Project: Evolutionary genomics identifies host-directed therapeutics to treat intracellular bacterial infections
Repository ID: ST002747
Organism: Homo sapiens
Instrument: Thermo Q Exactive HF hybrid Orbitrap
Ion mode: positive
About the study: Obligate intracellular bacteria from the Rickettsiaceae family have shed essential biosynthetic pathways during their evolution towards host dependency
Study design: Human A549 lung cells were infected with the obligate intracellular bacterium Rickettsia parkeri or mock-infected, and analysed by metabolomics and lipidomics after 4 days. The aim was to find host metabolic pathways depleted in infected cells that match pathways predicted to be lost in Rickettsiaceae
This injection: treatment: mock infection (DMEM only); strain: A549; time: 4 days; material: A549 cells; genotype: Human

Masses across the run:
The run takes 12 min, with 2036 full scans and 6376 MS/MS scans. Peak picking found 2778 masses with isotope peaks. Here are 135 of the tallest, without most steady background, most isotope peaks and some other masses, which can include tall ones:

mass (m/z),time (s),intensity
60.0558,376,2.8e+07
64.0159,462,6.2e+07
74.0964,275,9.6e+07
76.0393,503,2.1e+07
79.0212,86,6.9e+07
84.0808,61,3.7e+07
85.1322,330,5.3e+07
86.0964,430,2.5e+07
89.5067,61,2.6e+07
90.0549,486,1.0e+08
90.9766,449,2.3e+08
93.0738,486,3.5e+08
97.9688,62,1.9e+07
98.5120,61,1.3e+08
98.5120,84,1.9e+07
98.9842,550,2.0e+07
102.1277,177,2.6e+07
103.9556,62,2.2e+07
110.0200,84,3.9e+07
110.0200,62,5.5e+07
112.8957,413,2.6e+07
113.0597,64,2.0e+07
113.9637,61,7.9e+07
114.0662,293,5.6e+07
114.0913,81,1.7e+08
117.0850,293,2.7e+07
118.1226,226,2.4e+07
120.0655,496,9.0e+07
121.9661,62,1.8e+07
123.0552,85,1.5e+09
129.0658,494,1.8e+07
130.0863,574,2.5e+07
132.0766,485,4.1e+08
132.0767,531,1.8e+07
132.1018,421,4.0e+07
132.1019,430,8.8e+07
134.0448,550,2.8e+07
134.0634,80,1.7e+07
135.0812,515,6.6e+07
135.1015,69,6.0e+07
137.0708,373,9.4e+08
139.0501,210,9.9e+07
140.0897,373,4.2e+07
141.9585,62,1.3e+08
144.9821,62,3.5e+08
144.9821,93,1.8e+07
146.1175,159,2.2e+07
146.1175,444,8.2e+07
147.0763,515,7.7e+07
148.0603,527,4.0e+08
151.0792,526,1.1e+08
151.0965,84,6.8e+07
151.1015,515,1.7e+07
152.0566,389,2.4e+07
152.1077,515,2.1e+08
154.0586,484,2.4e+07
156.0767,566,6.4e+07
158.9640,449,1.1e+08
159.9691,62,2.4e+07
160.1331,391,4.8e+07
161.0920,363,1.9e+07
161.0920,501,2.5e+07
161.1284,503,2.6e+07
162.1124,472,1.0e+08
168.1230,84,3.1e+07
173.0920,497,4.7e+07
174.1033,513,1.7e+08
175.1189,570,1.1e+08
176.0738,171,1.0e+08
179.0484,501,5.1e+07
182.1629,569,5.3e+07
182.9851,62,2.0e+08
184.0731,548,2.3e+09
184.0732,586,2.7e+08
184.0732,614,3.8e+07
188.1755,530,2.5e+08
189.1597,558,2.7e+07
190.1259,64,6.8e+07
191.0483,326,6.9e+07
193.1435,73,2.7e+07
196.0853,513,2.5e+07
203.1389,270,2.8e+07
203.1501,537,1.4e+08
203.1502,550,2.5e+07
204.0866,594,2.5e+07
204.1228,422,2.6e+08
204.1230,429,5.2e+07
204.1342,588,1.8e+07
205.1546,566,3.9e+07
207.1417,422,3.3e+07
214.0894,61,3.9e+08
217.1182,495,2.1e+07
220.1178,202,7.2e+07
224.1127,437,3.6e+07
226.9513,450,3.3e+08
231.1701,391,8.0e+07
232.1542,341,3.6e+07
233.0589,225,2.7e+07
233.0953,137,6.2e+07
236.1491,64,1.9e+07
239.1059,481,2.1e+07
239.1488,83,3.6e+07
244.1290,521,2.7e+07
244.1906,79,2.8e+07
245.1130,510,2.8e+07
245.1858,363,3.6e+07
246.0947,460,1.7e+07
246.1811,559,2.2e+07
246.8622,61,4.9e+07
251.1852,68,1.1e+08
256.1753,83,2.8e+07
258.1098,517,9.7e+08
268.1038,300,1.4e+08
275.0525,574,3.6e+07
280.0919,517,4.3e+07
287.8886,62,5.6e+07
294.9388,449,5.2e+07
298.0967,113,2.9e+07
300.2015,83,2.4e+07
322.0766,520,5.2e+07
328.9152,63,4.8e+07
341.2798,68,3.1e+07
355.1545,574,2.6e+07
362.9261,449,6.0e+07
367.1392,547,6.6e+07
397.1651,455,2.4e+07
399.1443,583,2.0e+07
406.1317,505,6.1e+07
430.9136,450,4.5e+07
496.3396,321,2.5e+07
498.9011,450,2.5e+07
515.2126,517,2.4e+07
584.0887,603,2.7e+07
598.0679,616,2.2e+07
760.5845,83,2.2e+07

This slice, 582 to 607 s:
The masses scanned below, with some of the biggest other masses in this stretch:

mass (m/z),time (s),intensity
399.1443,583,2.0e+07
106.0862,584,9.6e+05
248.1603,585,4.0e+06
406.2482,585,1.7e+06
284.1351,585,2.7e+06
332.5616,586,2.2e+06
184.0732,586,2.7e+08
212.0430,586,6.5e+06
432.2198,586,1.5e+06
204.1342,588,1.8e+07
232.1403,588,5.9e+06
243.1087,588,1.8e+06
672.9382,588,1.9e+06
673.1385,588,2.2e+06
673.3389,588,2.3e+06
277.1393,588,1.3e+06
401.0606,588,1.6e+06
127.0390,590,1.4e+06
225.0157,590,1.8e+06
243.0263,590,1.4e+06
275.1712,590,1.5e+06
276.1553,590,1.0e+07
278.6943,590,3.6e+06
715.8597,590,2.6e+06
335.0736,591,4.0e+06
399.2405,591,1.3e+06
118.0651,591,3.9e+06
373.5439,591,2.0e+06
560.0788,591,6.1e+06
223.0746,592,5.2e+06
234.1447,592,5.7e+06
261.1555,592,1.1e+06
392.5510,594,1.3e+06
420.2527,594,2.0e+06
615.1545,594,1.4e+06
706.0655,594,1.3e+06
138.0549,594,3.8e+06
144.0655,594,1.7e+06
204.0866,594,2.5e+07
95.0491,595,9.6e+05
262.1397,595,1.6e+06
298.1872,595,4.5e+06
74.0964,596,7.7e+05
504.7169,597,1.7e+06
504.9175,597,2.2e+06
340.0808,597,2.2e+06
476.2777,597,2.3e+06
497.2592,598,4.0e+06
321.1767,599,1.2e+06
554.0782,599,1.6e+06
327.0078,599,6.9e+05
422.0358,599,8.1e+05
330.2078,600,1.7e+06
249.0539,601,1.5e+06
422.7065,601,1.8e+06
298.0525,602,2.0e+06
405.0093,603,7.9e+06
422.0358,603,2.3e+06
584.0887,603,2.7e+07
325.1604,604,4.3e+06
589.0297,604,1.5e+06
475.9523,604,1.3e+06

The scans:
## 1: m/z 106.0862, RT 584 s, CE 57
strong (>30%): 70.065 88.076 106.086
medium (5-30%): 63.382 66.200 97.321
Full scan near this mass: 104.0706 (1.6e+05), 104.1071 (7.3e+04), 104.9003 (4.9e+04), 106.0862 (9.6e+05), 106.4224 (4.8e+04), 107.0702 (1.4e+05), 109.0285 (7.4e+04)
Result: [M+H]+ of C4H11NO2, probably Diethanolamine, OCCNCCO. Class: Organonitrogen compounds.
Ranked candidates for C4H11NO2 [M+H]+: Diethanolamine, OCCNCCO, p=87%; none of these, p=13%

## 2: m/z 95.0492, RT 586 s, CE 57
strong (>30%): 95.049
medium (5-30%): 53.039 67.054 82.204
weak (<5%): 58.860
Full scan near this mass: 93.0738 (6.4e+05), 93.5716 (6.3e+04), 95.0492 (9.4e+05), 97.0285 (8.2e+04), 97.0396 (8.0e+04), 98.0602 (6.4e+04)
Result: Likely formula C6H6O ([M+H]+, ion C6H7O+).
Ranked candidates for C6H6O [M+H]+: Phenol, Oc1ccccc1, p=41%; bicyclo[2.2.0]hex-5-en-2-one, O=C1CC2C=CC12, p=4%; none of these, p=55%

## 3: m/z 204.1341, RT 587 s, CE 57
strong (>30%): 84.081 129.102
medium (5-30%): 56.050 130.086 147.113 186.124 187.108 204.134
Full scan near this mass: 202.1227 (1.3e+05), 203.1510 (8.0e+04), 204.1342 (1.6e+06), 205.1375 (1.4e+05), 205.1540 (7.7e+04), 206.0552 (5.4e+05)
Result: [M+H]+ of C8H17N3O3; a weak lead is GK dipeptide, NCCCCC(NC(=O)CN)C(=O)O or something close to it.

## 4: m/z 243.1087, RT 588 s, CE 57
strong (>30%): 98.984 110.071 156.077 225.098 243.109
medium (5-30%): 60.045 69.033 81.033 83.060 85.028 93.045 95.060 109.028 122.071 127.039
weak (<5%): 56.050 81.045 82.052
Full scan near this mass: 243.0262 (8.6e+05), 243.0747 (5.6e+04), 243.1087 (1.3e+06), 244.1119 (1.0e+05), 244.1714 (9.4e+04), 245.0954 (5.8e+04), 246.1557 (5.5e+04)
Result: Composition C9H15N4O4+; not identified further. Class: Carboxylic acids and derivatives.

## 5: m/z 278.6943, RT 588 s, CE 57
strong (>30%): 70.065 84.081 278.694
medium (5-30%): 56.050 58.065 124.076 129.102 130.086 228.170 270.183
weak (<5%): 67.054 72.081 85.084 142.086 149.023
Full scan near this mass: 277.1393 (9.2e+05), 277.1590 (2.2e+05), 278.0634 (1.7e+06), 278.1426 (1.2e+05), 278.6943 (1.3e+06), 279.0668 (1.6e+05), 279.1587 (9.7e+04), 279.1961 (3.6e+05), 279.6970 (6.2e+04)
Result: Likely multiply charged ion. Another ion of the same compound would help confirm this.

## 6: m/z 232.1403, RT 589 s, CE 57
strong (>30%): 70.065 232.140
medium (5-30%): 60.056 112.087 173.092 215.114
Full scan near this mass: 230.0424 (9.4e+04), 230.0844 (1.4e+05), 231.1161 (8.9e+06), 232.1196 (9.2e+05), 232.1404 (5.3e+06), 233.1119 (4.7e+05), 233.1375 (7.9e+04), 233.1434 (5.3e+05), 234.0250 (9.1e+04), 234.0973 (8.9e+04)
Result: [M+H]+ of C8H17N5O3; a weak lead is Arginylglycine, N=C(N)NCCCC(N)C(=O)NCC(=O)O or something close to it.

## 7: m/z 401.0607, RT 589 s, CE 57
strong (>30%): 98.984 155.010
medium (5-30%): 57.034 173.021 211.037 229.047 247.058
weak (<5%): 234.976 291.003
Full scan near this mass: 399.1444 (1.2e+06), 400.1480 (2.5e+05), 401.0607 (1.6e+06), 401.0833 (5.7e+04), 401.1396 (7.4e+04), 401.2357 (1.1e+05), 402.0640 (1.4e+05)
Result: [M+H]+ of C9H22O13P2; best candidate, uncertain: bis(glycerophospho)glycerol, O=P(O)(OCC(O)CO)OCC(O)COP(=O)(O)OCC(O)CO. Class: Organic phosphoric acids and derivatives.
Ranked candidates for C9H22O13P2 [M+H]+: bis(glycerophospho)glycerol, O=P(O)(OCC(O)CO)OCC(O)COP(=O)(O)OCC(O)CO, p=63%; O=P(O)(OCC(O)CO)OP(=O)(OCC(O)CO)OCC(O)CO, p=8%; none of these, p=29%

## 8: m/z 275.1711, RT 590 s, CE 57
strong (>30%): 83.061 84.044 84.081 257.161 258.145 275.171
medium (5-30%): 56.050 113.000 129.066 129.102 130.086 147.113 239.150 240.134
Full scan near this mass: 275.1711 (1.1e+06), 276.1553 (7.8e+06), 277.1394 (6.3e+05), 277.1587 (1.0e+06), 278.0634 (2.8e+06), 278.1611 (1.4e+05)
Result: [M+H]+ of C11H22N4O4; a weak lead is Gln-Lys, NCCCCC(NC(=O)C(N)CCC(N)=O)C(=O)O or something close to it.

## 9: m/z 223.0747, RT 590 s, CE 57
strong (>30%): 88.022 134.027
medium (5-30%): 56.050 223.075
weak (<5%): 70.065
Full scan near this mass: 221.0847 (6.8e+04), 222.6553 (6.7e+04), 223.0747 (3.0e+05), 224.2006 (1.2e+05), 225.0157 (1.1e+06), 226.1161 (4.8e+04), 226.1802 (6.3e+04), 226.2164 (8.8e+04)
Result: [M+H]+ of C7H14N2O4S, probably Cystathionine, NC(CCSCC(N)C(=O)O)C(=O)O.
Ranked candidates for C7H14N2O4S [M+H]+: Cystathionine, NC(CCSCC(N)C(=O)O)C(=O)O, p=90%; none of these, p=10%

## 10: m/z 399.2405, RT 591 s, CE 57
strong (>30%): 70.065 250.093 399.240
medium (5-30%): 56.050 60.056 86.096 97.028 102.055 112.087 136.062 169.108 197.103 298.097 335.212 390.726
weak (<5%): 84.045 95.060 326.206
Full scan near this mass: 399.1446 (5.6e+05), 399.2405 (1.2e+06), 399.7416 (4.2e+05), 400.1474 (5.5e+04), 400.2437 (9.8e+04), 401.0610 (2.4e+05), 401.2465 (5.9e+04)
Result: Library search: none. Formula: undetermined. Fragments with one fitting formula: 136.062 C5H6N5+, 112.087 C5H10N3+, 102.055 C4H8NO2+, 97.028 C5H5O2+, 70.065 C4H8N+. Commonly read as 136.062 (protonated adenine), 70.065 (proline immonium), though other structures fit.

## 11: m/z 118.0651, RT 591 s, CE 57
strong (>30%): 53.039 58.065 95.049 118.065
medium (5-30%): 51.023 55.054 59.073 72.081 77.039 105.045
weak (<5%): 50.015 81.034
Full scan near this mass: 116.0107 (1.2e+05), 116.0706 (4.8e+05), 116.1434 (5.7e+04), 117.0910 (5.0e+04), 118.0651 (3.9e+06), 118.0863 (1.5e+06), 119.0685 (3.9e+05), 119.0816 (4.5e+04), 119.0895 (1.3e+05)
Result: Composition C8H8N+; not identified further.

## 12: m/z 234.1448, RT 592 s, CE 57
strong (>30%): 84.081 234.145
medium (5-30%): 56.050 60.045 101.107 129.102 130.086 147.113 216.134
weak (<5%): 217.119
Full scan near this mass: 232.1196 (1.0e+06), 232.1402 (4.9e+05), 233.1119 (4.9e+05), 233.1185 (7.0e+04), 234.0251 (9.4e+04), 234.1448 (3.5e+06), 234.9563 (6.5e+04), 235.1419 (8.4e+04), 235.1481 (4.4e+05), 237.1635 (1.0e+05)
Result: Likely Seryl-lysine, NCCCCC(NC(=O)C(N)CO)C(=O)O or a close isomer (C9H19N3O4, [M+H]+).

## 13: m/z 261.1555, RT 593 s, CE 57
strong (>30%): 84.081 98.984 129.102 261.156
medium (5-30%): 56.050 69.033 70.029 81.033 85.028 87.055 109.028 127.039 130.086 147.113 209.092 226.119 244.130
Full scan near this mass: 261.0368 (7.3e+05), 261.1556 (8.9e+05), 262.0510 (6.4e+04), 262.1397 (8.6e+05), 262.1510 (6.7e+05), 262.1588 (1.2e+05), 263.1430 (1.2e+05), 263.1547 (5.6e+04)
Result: [M+H]+ of C10H20N4O4; a weak lead is Asparaginyl-Lysine, NCCCCC(NC(=O)C(N)CC(N)=O)C(=O)O or something close to it.

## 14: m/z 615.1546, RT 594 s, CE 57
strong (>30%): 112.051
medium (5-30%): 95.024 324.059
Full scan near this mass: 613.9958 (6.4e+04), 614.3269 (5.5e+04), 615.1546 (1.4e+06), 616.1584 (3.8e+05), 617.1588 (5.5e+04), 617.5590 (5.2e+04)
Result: [M+H]+ of C20H31N4O16P, probably CMP-N-acetyl-beta-neuraminate, CC(=O)NC1C(O)CC(OP(=O)(O)OCC2OC(n3ccc(N)nc3=O)C(O)C2O)(C(=O)O)OC1C(O)C(O)CO.
Ranked candidates for C20H31N4O16P [M+H]+: CMP-N-acetyl-beta-neuraminate, CC(=O)NC1C(O)CC(OP(=O)(O)OCC2OC(n3ccc(N)nc3=O)C(O)C2O)(C(=O)O)OC1C(O)C(O)CO, p=78%; none of these, p=22%

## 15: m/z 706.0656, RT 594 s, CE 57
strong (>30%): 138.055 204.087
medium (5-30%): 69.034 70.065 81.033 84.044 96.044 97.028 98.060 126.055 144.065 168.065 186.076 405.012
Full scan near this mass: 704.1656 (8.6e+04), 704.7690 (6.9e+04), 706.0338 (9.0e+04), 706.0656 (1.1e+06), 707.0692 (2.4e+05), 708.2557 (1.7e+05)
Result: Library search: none. Formula: undetermined. Fragments with one fitting formula: 144.065 C6H10NO3+, 138.055 C7H8NO2+, 97.028 C5H5O2+, 96.044 C5H6NO+, 70.065 C4H8N+.

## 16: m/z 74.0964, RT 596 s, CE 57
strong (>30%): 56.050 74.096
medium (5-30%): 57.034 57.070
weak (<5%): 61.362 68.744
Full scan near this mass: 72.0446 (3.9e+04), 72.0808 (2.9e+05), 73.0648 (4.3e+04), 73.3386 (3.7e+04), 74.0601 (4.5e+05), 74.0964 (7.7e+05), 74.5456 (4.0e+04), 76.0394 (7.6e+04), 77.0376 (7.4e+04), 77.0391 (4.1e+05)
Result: Best ion formula, uncertain: C4H12N+.

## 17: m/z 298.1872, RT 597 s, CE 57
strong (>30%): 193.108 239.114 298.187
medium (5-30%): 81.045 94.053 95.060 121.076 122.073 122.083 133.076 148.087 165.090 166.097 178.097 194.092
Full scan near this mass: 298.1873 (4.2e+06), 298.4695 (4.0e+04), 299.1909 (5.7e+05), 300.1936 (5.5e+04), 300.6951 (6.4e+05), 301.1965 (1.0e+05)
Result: [M]+ of C13H24N5O3, probably Diphthamide, C[N+](C)(C)C(CCc1nc(CC(N)C(=O)O)c[nH]1)C(N)=O.
Ranked candidates for C13H24N5O3 [M]+: Diphthamide, C[N+](C)(C)C(CCc1nc(CC(N)C(=O)O)c[nH]1)C(N)=O, p=71%; none of these, p=29%

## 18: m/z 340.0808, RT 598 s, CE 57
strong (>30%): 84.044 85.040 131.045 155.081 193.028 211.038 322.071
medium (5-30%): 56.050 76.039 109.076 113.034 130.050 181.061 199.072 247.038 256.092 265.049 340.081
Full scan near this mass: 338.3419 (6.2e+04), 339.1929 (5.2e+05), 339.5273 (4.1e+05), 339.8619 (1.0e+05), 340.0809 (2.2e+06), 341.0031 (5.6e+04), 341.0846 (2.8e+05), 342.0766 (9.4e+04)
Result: Likely NC(CCC(=O)NC(CS(=O)O)C(=O)NCC(=O)O)C(=O)O or a close isomer (C10H17N3O8S, [M+H]+). Class: Carboxylic acids and derivatives.

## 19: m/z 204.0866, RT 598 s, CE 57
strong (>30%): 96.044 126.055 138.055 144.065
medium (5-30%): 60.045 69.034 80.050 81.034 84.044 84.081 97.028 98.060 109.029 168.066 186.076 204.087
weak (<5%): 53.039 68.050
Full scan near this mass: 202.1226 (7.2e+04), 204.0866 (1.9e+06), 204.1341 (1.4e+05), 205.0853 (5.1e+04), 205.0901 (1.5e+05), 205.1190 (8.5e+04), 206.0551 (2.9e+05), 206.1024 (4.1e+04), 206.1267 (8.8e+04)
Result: Composition C8H14NO5+; not identified further. Class: Organooxygen compounds.

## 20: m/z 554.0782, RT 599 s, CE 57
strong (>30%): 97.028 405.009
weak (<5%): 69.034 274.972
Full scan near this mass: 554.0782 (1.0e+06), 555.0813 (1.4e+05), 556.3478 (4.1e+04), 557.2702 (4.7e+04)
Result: Likely formula C14H22N2O16P2 ([M+NH4]+, ion C14H26N3O16P2+).

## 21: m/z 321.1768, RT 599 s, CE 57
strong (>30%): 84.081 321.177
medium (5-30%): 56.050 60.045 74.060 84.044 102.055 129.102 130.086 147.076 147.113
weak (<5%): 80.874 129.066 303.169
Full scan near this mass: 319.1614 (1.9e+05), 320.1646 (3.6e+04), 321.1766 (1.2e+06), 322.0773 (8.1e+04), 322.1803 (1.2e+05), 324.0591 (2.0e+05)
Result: [M+H]+ of C12H24N4O6; a weak lead is serylseryllysine, NCCCCC(NC(=O)C(CO)NC(=O)C(N)CO)C(=O)O or something close to it. Class: Polypeptides.

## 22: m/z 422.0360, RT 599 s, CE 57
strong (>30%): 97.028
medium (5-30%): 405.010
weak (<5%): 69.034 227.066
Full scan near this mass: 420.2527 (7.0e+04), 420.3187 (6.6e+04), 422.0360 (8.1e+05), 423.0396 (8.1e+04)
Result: Putatively Uridine 5'-diphosphate (C9H14N2O12P2, [M+NH4]+): O=c1ccn(C2OC(COP(=O)(O)OP(=O)(O)O)C(O)C2O)c(=O)[nH]1

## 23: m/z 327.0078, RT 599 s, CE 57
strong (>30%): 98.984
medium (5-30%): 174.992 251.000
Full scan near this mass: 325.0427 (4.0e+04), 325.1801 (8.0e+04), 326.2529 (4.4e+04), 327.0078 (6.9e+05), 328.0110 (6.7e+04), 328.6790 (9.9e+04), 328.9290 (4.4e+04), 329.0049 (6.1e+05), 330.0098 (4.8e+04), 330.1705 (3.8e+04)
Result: Best ion formula, uncertain: C9H19Cl3O4P+.
Ranked candidates for C9H18Cl3O4P [M+H]+: Tris(2-chloropropyl) phosphate, CC(Cl)COP(=O)(OCC(C)Cl)OCC(C)Cl, p=38%; Tris(1-chloro-2-propyl)phosphate, CC(CCl)OP(=O)(OC(C)CCl)OC(C)CCl, p=17%; bis(1-chloropropan-2-yl) 2-chloropropyl phosphate, CC(Cl)COP(=O)(OC(C)CCl)OC(C)CCl, p=6%; 1-chloropropan-2-yl bis(2-chloropropyl) phosphate, CC(Cl)COP(=O)(OCC(C)Cl)OC(C)CCl, p=4%; Tris(3-chloropropyl) phosphate, O=P(OCCCCl)(OCCCCl)OCCCCl, p=4%; none of these, p=31%

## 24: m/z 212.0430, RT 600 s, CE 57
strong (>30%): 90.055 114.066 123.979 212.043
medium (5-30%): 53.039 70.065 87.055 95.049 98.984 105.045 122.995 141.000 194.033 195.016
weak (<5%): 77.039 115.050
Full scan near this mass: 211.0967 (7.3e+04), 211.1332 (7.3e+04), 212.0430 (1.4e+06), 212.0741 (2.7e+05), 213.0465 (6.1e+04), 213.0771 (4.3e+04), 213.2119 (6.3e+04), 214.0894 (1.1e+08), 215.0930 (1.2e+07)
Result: Formula C4H10N3O5P, ion [M+H]+. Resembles Phosphocreatine (CN(CC(=O)O)C(=N)NP(=O)(O)O) but not peak for peak; possibly an isomer.

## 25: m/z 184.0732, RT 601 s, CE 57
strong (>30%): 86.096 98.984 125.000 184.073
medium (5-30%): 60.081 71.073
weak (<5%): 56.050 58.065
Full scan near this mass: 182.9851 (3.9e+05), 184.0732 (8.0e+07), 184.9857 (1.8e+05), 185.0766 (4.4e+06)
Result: Composition C5H15NO4P+; not identified further.

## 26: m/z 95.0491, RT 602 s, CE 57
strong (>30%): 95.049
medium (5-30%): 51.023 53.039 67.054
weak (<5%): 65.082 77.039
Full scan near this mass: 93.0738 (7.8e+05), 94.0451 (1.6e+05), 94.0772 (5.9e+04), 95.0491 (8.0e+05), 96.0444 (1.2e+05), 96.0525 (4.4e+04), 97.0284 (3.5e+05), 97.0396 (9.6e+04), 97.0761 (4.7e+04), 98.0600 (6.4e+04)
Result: Composition C6H7O+; not identified further.

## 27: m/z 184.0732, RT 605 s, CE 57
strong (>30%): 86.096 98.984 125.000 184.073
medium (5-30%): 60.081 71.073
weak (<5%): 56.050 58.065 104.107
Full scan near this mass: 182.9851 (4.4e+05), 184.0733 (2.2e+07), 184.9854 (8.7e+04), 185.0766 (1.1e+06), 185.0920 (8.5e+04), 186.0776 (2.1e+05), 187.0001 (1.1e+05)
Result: Composition C5H15NO4P+; not identified further.

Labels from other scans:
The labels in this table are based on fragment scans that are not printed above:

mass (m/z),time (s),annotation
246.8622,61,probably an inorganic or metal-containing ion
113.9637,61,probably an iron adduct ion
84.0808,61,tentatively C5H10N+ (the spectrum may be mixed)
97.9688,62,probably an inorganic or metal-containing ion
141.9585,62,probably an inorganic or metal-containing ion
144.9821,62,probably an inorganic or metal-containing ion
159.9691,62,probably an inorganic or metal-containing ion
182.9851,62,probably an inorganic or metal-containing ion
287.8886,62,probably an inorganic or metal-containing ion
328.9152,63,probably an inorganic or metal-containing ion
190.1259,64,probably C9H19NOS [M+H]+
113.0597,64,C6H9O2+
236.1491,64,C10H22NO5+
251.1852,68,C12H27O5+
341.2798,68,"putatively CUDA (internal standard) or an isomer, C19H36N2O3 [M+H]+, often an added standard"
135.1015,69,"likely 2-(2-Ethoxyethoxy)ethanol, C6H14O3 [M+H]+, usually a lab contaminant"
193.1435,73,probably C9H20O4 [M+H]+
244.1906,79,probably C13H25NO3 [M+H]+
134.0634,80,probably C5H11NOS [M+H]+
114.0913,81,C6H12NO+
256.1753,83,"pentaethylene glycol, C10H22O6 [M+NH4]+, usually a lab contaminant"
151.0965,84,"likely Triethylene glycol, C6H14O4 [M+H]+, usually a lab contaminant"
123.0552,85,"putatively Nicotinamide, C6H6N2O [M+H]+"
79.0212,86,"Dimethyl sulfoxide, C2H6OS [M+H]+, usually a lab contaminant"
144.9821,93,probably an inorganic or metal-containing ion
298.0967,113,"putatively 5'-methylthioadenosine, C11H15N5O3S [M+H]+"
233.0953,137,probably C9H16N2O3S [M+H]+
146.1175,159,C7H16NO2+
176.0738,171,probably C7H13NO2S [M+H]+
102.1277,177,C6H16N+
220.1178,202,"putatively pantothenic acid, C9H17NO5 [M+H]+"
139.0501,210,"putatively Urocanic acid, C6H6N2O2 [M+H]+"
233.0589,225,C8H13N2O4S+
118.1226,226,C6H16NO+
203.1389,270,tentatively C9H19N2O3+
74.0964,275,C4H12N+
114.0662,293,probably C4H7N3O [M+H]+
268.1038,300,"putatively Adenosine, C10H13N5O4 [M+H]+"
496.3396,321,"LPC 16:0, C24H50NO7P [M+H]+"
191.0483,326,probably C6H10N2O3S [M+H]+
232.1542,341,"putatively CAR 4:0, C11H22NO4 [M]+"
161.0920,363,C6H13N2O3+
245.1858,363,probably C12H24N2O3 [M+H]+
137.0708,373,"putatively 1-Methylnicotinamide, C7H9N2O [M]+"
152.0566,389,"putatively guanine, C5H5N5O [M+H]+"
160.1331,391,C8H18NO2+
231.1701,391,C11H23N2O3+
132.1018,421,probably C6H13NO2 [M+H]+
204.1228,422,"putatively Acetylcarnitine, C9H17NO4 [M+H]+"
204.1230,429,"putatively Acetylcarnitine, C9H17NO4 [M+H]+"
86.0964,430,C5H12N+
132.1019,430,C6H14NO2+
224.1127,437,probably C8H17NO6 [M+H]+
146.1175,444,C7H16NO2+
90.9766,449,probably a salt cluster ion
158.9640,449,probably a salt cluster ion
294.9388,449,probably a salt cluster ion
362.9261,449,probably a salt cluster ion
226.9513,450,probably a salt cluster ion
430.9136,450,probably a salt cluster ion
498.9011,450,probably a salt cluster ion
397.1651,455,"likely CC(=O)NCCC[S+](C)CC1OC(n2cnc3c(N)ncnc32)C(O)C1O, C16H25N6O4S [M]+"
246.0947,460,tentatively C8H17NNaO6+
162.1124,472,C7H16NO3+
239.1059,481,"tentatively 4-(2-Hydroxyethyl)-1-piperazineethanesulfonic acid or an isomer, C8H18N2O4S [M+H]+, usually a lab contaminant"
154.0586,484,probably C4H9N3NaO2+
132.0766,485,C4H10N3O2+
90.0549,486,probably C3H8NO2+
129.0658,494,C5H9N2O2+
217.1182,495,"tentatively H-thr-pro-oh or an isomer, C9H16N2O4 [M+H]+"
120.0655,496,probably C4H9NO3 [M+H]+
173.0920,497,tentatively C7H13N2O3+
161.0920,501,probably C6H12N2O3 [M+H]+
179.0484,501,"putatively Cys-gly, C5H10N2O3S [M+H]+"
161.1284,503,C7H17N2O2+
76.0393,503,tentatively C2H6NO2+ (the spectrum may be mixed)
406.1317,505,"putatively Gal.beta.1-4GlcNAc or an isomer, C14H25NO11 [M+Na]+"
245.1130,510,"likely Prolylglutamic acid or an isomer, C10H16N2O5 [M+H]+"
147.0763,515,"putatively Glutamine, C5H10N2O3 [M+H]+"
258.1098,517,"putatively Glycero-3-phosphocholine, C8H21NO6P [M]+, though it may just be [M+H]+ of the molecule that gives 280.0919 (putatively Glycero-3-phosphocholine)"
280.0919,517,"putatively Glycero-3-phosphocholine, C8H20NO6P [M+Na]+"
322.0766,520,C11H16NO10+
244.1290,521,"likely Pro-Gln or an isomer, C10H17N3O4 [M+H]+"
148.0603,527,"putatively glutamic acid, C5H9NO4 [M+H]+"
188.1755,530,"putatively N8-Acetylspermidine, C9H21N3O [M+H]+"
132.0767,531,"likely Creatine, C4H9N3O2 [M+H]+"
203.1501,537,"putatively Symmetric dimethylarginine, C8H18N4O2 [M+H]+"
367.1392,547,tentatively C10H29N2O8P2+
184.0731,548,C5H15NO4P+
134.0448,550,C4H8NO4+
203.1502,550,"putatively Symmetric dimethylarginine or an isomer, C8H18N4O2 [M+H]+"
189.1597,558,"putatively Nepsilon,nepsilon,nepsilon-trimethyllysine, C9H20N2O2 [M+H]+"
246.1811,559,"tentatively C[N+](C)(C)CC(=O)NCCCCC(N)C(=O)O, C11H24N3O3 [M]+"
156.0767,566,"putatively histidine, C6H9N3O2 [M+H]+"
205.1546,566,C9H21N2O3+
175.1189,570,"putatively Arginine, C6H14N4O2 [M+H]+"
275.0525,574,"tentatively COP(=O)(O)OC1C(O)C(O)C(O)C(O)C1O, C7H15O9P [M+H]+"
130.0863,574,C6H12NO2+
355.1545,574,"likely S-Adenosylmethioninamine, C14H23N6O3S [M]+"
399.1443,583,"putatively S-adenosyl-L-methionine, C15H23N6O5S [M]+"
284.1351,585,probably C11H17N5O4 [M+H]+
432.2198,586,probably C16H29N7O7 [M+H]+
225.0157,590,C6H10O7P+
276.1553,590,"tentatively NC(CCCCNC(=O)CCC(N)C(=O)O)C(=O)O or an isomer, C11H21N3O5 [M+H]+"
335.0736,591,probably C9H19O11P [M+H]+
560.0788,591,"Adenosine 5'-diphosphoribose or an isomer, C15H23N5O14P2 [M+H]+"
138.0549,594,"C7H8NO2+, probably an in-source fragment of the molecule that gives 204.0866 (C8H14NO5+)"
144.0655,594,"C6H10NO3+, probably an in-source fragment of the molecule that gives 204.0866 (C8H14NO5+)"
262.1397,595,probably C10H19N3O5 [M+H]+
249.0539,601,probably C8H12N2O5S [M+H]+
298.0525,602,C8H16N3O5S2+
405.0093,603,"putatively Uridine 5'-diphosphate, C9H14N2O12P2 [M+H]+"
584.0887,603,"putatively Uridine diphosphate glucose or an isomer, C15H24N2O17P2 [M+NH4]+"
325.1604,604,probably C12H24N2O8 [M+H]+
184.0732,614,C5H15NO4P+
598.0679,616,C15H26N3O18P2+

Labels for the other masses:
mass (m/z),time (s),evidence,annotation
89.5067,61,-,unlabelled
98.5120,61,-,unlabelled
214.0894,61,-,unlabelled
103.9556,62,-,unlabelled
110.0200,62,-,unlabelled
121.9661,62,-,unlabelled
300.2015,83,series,"likely a PEG-type polymer or detergent, in a series with steps of C2H4O"
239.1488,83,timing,"probably [M+H]+ of the molecule that gives 256.1753 (pentaethylene glycol), usually a lab contaminant"
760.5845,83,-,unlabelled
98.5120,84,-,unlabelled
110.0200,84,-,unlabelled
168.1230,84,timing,"probably [M+NH4]+ of the molecule that gives 151.0965 (likely Triethylene glycol), usually a lab contaminant"
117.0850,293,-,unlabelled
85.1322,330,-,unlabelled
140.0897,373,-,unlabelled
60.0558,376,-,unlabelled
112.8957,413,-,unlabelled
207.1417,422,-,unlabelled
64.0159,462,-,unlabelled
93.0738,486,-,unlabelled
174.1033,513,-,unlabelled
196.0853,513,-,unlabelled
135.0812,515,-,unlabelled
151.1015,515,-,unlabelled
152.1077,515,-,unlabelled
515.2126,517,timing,probably [2M+H]+ of the molecule that gives 280.0919 (putatively Glycero-3-phosphocholine)
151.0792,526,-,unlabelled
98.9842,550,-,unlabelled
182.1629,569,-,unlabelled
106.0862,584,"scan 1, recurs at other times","likely Diethanolamine, C4H11NO2 [M+H]+, usually a lab contaminant (perhaps background, or a peak's tail)"
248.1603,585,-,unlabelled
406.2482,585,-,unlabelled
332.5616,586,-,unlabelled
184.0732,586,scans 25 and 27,C5H15NO4P+
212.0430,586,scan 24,"tentatively Phosphocreatine or an isomer, C4H10N3O5P [M+H]+"
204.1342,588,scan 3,"tentatively GK dipeptide or an isomer, C8H17N3O3 [M+H]+"
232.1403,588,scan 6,"tentatively Arginylglycine or an isomer, C8H17N5O3 [M+H]+"
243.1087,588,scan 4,C9H15N4O4+
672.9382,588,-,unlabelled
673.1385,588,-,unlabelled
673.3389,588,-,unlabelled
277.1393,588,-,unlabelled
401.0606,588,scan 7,"tentatively bis(glycerophospho)glycerol, C9H22O13P2 [M+H]+"
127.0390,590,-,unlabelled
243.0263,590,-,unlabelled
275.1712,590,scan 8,"tentatively Gln-Lys or an isomer, C11H22N4O4 [M+H]+"
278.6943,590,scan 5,probably a multiply charged ion
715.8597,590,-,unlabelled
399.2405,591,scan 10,unlabelled
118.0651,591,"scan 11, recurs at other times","probably C8H8N+ (perhaps background, or a peak's tail)"
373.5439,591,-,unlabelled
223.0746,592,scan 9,"likely Cystathionine, C7H14N2O4S [M+H]+"
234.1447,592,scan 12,"likely Seryl-lysine or an isomer, C9H19N3O4 [M+H]+"
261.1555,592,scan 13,"tentatively Asparaginyl-Lysine or an isomer, C10H20N4O4 [M+H]+"
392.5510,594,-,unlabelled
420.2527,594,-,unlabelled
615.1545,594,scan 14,"likely CMP-N-acetyl-beta-neuraminate, C20H31N4O16P [M+H]+"
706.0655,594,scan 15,unlabelled
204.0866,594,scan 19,C8H14NO5+
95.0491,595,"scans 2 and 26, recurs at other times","probably C6H6O [M+H]+ (perhaps background, or a peak's tail)"
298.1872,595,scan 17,"likely Diphthamide, C13H24N5O3 [M]+"
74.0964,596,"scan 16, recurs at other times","tentatively C4H12N+ (perhaps background, or a peak's tail)"
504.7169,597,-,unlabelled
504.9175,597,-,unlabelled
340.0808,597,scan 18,"likely NC(CCC(=O)NC(CS(=O)O)C(=O)NCC(=O)O)C(=O)O or an isomer, C10H17N3O8S [M+H]+"
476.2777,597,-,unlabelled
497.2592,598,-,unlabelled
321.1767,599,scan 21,"tentatively serylseryllysine or an isomer, C12H24N4O6 [M+H]+"
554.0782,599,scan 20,probably C14H22N2O16P2 [M+NH4]+
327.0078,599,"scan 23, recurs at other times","tentatively C9H19Cl3O4P+ (perhaps background, or a peak's tail)"
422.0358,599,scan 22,"putatively Uridine 5'-diphosphate, C9H14N2O12P2 [M+NH4]+"
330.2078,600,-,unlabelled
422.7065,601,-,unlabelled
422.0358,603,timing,probably [M+NH4]+ of the molecule that gives 405.0093 (putatively Uridine 5'-diphosphate)
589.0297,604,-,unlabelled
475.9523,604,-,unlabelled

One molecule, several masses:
- At 83 s, 2 masses probably come from one molecule, pentaethylene glycol (C10H22O6), usually a lab contaminant: 256.1753 [M+NH4]+ and 239.1488 [M+H]+.
- At 84 s, 2 masses probably come from one molecule, likely Triethylene glycol (C6H14O4), usually a lab contaminant: 151.0965 [M+H]+ and 168.1230 [M+NH4]+.
- At 517 s, 2 masses probably come from one molecule, putatively Glycero-3-phosphocholine (C8H20NO6P): 280.0919 [M+Na]+ and 515.2126 [2M+H]+.
- At 603 s, 2 masses probably come from one molecule, putatively Uridine 5'-diphosphate (C9H14N2O12P2): 405.0093 [M+H]+ and 422.0358 [M+NH4]+.